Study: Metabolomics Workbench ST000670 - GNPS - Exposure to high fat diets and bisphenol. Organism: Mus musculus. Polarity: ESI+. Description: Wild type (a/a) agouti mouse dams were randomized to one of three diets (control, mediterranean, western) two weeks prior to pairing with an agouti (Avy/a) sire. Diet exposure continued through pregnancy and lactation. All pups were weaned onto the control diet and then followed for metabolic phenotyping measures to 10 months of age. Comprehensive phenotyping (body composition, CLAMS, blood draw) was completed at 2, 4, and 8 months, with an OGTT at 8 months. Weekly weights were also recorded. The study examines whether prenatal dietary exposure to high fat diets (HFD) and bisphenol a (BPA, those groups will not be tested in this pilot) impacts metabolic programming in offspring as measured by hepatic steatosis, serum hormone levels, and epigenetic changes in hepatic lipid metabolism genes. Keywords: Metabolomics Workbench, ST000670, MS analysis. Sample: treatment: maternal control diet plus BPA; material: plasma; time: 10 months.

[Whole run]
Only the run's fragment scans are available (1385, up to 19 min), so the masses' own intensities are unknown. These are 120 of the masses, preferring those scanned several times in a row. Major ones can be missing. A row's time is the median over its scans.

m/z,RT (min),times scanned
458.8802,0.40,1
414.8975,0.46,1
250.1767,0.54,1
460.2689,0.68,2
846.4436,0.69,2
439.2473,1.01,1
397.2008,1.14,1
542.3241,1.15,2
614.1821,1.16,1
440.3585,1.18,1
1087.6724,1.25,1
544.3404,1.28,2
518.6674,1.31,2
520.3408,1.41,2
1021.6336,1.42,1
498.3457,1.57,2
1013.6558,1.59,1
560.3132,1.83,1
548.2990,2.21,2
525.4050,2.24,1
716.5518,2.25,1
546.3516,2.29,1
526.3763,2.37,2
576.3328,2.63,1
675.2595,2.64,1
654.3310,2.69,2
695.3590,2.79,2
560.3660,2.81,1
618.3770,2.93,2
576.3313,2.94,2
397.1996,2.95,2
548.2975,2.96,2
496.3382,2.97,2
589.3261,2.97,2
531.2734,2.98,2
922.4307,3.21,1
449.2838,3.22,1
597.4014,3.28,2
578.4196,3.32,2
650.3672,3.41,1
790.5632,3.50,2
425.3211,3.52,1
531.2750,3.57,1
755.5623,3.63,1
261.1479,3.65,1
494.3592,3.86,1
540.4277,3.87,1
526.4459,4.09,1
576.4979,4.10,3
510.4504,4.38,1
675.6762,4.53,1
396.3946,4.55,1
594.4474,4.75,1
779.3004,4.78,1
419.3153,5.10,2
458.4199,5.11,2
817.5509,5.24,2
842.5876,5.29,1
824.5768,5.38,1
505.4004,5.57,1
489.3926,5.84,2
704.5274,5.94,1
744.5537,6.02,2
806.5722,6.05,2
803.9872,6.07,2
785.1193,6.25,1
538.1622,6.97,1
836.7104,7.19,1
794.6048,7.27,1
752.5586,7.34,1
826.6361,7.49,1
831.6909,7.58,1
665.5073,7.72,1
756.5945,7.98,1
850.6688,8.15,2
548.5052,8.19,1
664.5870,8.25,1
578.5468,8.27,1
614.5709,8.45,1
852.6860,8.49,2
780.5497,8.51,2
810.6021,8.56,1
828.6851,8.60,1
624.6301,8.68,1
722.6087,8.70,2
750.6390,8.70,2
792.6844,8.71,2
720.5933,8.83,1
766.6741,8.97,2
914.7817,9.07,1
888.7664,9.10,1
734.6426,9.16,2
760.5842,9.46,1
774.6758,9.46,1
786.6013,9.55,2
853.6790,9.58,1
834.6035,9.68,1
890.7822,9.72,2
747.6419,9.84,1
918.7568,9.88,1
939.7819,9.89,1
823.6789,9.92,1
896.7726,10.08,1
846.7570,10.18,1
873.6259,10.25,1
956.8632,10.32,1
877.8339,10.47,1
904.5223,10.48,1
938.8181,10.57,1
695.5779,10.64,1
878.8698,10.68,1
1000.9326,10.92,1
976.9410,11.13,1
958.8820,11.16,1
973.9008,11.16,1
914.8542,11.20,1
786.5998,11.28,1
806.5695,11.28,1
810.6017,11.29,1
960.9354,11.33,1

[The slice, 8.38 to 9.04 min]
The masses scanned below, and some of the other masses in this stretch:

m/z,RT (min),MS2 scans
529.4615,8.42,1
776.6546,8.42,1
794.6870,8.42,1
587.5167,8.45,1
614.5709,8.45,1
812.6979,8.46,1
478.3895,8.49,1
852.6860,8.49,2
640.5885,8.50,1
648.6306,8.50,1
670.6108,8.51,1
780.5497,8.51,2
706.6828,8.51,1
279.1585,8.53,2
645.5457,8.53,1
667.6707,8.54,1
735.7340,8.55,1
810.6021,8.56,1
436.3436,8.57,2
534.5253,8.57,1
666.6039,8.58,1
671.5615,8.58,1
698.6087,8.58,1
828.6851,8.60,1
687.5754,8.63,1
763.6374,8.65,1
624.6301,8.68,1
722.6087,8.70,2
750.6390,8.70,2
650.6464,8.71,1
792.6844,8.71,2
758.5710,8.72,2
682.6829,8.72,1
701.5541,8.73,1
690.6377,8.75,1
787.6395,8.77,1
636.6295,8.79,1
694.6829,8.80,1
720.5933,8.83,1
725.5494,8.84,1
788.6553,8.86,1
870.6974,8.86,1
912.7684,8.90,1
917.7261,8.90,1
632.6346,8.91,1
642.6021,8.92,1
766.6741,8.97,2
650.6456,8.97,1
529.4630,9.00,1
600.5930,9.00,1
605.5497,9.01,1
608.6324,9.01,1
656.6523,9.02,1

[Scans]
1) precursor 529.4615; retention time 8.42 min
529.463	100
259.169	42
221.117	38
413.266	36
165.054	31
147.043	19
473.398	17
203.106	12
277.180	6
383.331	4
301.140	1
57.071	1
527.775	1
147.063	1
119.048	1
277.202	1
Tentatively CCCCCCCCCCCCCCCCCCOC(=O)C=Cc1cc(C(C)(C)C)c(O)c(C(C)(C)C)c1 or a related isomer (C35H60O3, [M+H]+).
Peak formulas, by exact mass: 529.463 C35H61O3+ precursor; 473.398 C31H53O3+ (loss of C4H8); 383.331 C27H43O+; 277.180 C17H25O3+; 259.169 C17H23O2+; 221.117 C13H17O3+; 203.106 C13H15O2+; 165.054 C9H9O3+; 147.043 C9H7O2+

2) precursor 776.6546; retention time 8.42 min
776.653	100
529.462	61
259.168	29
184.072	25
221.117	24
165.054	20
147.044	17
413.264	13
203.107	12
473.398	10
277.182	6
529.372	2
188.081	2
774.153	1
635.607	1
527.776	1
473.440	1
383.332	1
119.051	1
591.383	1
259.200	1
Probably PC O-36:0, C44H90NO7P, as [M+H]+.
Peak formulas, by exact mass: 776.653 C44H91NO7P+ precursor; 413.264 C19H42O7P+; 259.168 C17H23O2+; 221.117 C13H17O3+; 203.107 C13H15O2+; 165.054 C9H9O3+; 147.044 C9H7O2+

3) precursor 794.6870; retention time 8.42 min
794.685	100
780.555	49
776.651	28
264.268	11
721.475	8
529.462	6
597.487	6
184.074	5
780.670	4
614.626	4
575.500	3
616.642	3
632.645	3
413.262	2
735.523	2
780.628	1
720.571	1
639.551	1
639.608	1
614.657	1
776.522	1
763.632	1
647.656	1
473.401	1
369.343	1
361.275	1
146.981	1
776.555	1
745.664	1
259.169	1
Ion formula probably C48H92NO7+.

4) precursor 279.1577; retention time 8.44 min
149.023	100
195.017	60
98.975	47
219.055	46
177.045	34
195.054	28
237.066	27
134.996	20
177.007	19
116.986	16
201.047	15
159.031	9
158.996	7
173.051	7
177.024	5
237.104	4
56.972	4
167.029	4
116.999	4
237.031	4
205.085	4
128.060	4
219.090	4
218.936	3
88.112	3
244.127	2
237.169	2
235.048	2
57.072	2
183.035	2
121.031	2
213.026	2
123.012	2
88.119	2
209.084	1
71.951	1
Ion C16H23O4+, likely [M+H]+ of C16H22O4; structure open. Much of the strong signal is not assigned to this ion.

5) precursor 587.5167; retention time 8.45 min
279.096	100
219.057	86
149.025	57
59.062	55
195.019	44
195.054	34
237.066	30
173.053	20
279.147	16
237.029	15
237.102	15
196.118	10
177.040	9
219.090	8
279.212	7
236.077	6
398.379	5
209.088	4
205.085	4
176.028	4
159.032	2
Ion formula probably C37H67N2O3+. Another ion of the same compound would help confirm this.

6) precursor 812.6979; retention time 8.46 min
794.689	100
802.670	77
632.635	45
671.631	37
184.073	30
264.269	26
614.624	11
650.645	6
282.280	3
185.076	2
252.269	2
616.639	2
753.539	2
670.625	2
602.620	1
Precursor loses H2O to 794.689, C6H12O6 to 632.635. No confident formula. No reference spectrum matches.

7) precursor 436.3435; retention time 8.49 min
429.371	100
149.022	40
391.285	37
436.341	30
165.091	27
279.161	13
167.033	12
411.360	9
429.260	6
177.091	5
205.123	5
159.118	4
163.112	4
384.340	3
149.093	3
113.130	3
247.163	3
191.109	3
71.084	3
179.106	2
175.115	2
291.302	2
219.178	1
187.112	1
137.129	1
Ion formula probably C26H46NO4+.
Peak formulas, by exact mass: 436.341 C26H46NO4+ precursor; 391.285 C24H39O4+ (loss of C2H7N); 279.161 C16H23O4+; 205.123 C13H17O2+; 177.091 C11H13O2+; 167.033 C8H7O4+; 165.091 C10H13O2+; 163.112 C11H15O+; 159.118 C12H15+; 149.022 C8H5O3+

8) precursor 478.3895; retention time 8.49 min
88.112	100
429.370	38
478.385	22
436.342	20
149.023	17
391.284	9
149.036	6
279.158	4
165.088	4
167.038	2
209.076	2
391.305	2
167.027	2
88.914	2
Ion formula probably C29H52NO4+. A better scan would help confirm this.
Peak formulas, by exact mass: 478.385 C29H52NO4+ precursor; 436.342 C26H46NO4+ (loss of C3H6); 391.284 C24H39O4+ (loss of C5H13N); 279.158 C16H23O4+; 149.023 C8H5O3+; 88.112 C5H14N+

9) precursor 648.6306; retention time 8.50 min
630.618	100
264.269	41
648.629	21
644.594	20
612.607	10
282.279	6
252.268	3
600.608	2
Lipid: Cer 18:1;O2/24:1 (C42H81NO3, [M+H]+).
Peak formulas, by exact mass: 648.629 C42H82NO3+ precursor; 630.618 C42H80NO2+ (loss of H2O); 612.607 C42H78NO+ (loss of 2 H2O); 282.279 C18H36NO+; 264.269 C18H34N+

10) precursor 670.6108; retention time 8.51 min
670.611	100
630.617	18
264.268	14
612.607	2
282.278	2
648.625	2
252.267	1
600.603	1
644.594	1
Elutes with scan 9, and the two masses fit one molecule, C42H81NO3, as [M+H]+ there and [M+Na]+ here. A weak lead: Cer 42:2;O2, C42H81NO3, [M+Na]+.
Peak formulas, by exact mass: 670.611 C42H81NNaO3+ precursor; 600.603 C39H79NNaO+ (loss of C3H2O2); 282.278 C18H36NO+; 252.267 C17H34N+

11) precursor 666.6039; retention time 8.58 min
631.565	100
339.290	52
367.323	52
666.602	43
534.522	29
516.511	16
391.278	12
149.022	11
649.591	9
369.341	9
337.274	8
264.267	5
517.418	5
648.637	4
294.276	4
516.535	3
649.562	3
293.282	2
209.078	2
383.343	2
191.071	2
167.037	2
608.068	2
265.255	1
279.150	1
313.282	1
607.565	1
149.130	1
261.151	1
Composition C41H80NO5+; not identified further.
Peak formulas, by exact mass: 666.602 C41H80NO5+ precursor; 631.565 C41H75O4+ (loss of H2O + NH3); 534.522 C35H68NO2+; 516.511 C35H66NO+; 367.323 C23H43O3+; 339.290 C21H39O3+; 337.274 C21H37O3+; 264.267 C18H34N+; 149.022 C8H5O3+

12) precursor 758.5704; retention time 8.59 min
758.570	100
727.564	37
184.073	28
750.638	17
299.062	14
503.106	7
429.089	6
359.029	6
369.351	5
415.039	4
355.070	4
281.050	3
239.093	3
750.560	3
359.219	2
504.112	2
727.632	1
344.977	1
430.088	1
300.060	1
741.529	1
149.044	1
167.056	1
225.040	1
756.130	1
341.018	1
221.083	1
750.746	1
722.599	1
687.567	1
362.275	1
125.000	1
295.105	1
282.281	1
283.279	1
Fragments are those of a phosphatidylcholine. Mass fits PC 34:2, C42H80NO8P, as [M+H]+. Sum composition; the individual chains are not resolved.
Peak formulas, by exact mass: 758.570 C42H81NO8P+ precursor; 369.351 C27H45+; 184.073 C5H15NO4P+

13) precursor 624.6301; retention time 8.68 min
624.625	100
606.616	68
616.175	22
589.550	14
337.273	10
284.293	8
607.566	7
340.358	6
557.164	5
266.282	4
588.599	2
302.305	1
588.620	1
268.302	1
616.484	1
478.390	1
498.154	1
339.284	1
Ion C40H82NO3+, likely [M+H]+ of C40H81NO3; structure open. Likely class: Sphingolipids.
Peak formulas, by exact mass: 624.625 C40H82NO3+ precursor; 606.616 C40H80NO2+ (loss of H2O); 340.358 C22H46NO+; 284.293 C18H38NO+

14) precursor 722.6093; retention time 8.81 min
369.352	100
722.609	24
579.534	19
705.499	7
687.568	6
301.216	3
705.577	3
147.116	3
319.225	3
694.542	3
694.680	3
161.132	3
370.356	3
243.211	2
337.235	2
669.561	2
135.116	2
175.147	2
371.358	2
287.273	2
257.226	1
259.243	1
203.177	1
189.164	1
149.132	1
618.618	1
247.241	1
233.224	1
[M+NH4]+ of CE 20:4;O2, C47H76O4.
Peak formulas, by exact mass: 722.609 C47H80NO4+ precursor; 687.568 C47H75O3+ (loss of H2O + NH3); 579.534 C37H71O4+; 369.352 C27H45+

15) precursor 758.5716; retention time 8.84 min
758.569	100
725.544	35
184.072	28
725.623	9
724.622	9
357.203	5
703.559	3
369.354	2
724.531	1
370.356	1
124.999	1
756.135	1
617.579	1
phosphatidylcholine; PC 34:2; C42H80NO8P; [M+H]+. Sum composition; the individual chains are not resolved.
Peak formulas, by exact mass: 758.569 C42H81NO8P+ precursor; 703.559 C40H80O7P+ (loss of C2HNO); 369.354 C27H45+; 184.072 C5H15NO4P+

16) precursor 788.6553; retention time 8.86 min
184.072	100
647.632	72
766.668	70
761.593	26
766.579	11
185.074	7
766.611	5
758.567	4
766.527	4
Composition C45H91NO7P+; not identified further. Likely class: Glycerophospholipids.
Peak formulas, by exact mass: 647.632 C43H83O3+; 184.072 C5H15NO4P+

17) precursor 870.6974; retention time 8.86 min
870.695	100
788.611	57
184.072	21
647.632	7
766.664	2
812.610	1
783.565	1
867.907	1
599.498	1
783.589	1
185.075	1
[M+H]+ of PC 42:2, C50H96NO8P.
Peak formulas, by exact mass: 870.695 C50H97NO8P+ precursor; 788.611 C44H87NO8P+ (loss of C6H10); 647.632 C43H83O3+; 184.072 C5H15NO4P+

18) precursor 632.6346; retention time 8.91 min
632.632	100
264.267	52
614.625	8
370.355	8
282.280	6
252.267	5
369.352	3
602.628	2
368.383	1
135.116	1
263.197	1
Composition C42H82NO2+; not identified further. Likely class: Sphingolipids.
Peak formulas, by exact mass: 632.632 C42H82NO2+ precursor; 614.625 C42H80NO+ (loss of H2O); 282.280 C18H36NO+; 264.267 C18H34N+; 252.267 C17H34N+

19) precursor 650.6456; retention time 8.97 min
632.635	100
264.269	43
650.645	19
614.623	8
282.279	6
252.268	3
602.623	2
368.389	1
Lipid: Cer 18:1;O2/24:0 (C42H83NO3, [M+H]+).
Peak formulas, by exact mass: 650.645 C42H84NO3+ precursor; 632.635 C42H82NO2+ (loss of H2O); 614.623 C42H80NO+ (loss of 2 H2O); 282.279 C18H36NO+; 264.269 C18H34N+

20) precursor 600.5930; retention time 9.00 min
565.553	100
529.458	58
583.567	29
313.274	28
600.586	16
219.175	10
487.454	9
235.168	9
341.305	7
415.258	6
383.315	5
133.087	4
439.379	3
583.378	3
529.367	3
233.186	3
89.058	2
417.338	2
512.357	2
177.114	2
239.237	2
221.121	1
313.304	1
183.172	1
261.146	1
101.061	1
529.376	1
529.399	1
Ion C37H78NO4+, likely [M+NH4]+ of C37H74O4; structure open. Likely class: Glycerolipids.
Peak formulas, by exact mass: 600.586 C37H78NO4+ precursor; 583.567 C37H75O4+ (loss of NH3); 565.553 C37H73O3+ (loss of H2O + NH3); 313.274 C19H37O3+; 219.175 C15H23O+

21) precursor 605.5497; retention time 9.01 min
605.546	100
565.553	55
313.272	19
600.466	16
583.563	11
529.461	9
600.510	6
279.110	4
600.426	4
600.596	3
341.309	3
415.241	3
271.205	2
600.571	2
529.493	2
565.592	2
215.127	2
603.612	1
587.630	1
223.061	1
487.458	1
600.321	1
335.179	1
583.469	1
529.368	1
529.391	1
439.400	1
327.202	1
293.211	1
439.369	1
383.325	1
Elutes with scan 20, and the two masses fit one molecule, C37H74O4, as [M+NH4]+ there and [M+Na]+ here. So this ion is probably C37H74NaO4+.
Peak formulas, by exact mass: 605.546 C37H74NaO4+ precursor; 565.553 C37H73O3+ (loss of HNaO); 313.272 C19H37O3+

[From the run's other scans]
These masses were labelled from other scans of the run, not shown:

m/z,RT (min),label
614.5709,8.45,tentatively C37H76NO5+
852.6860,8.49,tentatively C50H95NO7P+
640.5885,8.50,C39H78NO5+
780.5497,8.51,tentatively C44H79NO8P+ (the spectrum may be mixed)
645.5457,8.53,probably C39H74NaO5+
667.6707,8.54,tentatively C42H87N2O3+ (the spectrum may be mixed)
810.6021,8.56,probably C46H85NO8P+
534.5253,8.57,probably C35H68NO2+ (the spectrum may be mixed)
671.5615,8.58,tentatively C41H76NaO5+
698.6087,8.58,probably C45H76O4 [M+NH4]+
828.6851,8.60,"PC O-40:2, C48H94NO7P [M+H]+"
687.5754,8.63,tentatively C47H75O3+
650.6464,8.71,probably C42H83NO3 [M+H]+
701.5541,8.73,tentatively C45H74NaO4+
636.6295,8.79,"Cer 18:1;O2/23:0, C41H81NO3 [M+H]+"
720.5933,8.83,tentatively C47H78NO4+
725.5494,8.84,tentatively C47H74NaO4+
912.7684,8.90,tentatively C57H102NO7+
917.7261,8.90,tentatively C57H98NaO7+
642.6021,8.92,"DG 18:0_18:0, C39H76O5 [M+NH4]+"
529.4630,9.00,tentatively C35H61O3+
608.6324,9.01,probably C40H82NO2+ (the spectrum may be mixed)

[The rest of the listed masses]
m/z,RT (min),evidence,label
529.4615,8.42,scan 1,"tentatively CCCCCCCCCCCCCCCCCCOC(=O)C=Cc1cc(C(C)(C)C)c(O)c(C(C)(C)C)c1 or an isomer, C35H60O3 [M+H]+, usually a lab contaminant"
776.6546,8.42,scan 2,"likely PC O-36:0, C44H90NO7P [M+H]+"
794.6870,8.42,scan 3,tentatively C48H92NO7+
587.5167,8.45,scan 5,tentatively C37H67N2O3+
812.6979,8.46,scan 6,unassigned
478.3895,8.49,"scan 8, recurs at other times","tentatively C29H52NO4+ (perhaps background, or a peak's tail)"
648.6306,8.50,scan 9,"Cer 18:1;O2/24:1, C42H81NO3 [M+H]+"
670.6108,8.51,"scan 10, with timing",probably [M+Na]+ of the molecule that gives 648.6306 (Cer 18:1;O2/24:1)
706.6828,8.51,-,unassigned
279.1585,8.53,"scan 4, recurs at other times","probably C16H22O4 [M+H]+ (the spectrum may be mixed) (perhaps background, or a peak's tail)"
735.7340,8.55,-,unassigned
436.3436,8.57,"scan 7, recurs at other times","tentatively C26H46NO4+ (perhaps background, or a peak's tail)"
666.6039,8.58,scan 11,C41H80NO5+
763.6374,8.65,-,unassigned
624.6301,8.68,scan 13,probably C40H81NO3 [M+H]+
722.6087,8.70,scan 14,"CE 20:4;O2, C47H76O4 [M+NH4]+"
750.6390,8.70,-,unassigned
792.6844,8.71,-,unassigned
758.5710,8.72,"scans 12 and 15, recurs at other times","PC 34:2, C42H80NO8P [M+H]+ (perhaps background, or a peak's tail)"
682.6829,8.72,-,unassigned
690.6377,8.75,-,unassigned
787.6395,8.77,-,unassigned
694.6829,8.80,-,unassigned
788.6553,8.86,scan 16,C45H91NO7P+
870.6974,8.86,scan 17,"PC 42:2, C50H96NO8P [M+H]+"
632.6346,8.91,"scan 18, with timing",probably [M+H-H2O]+ of the molecule that gives 650.6456 (Cer 18:1;O2/24:0)
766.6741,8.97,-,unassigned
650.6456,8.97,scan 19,"Cer 18:1;O2/24:0, C42H83NO3 [M+H]+"
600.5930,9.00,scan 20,probably C37H74O4 [M+NH4]+
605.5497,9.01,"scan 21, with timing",probably [M+Na]+ of the molecule that gives 600.5930 (C37H74O4)
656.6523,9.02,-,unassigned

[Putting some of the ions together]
- At 8.50 min, 2 masses probably come from one molecule, Cer 18:1;O2/24:1 (C42H81NO3): 648.6306 [M+H]+ and 670.6108 [M+Na]+.
- At 8.97 min, 2 masses probably come from one molecule, Cer 18:1;O2/24:0 (C42H83NO3): 650.6456 [M+H]+ and 632.6346 [M+H-H2O]+.
- At 9.00 min, 2 masses probably come from one molecule, C37H74O4: 600.5930 [M+NH4]+ and 605.5497 [M+Na]+.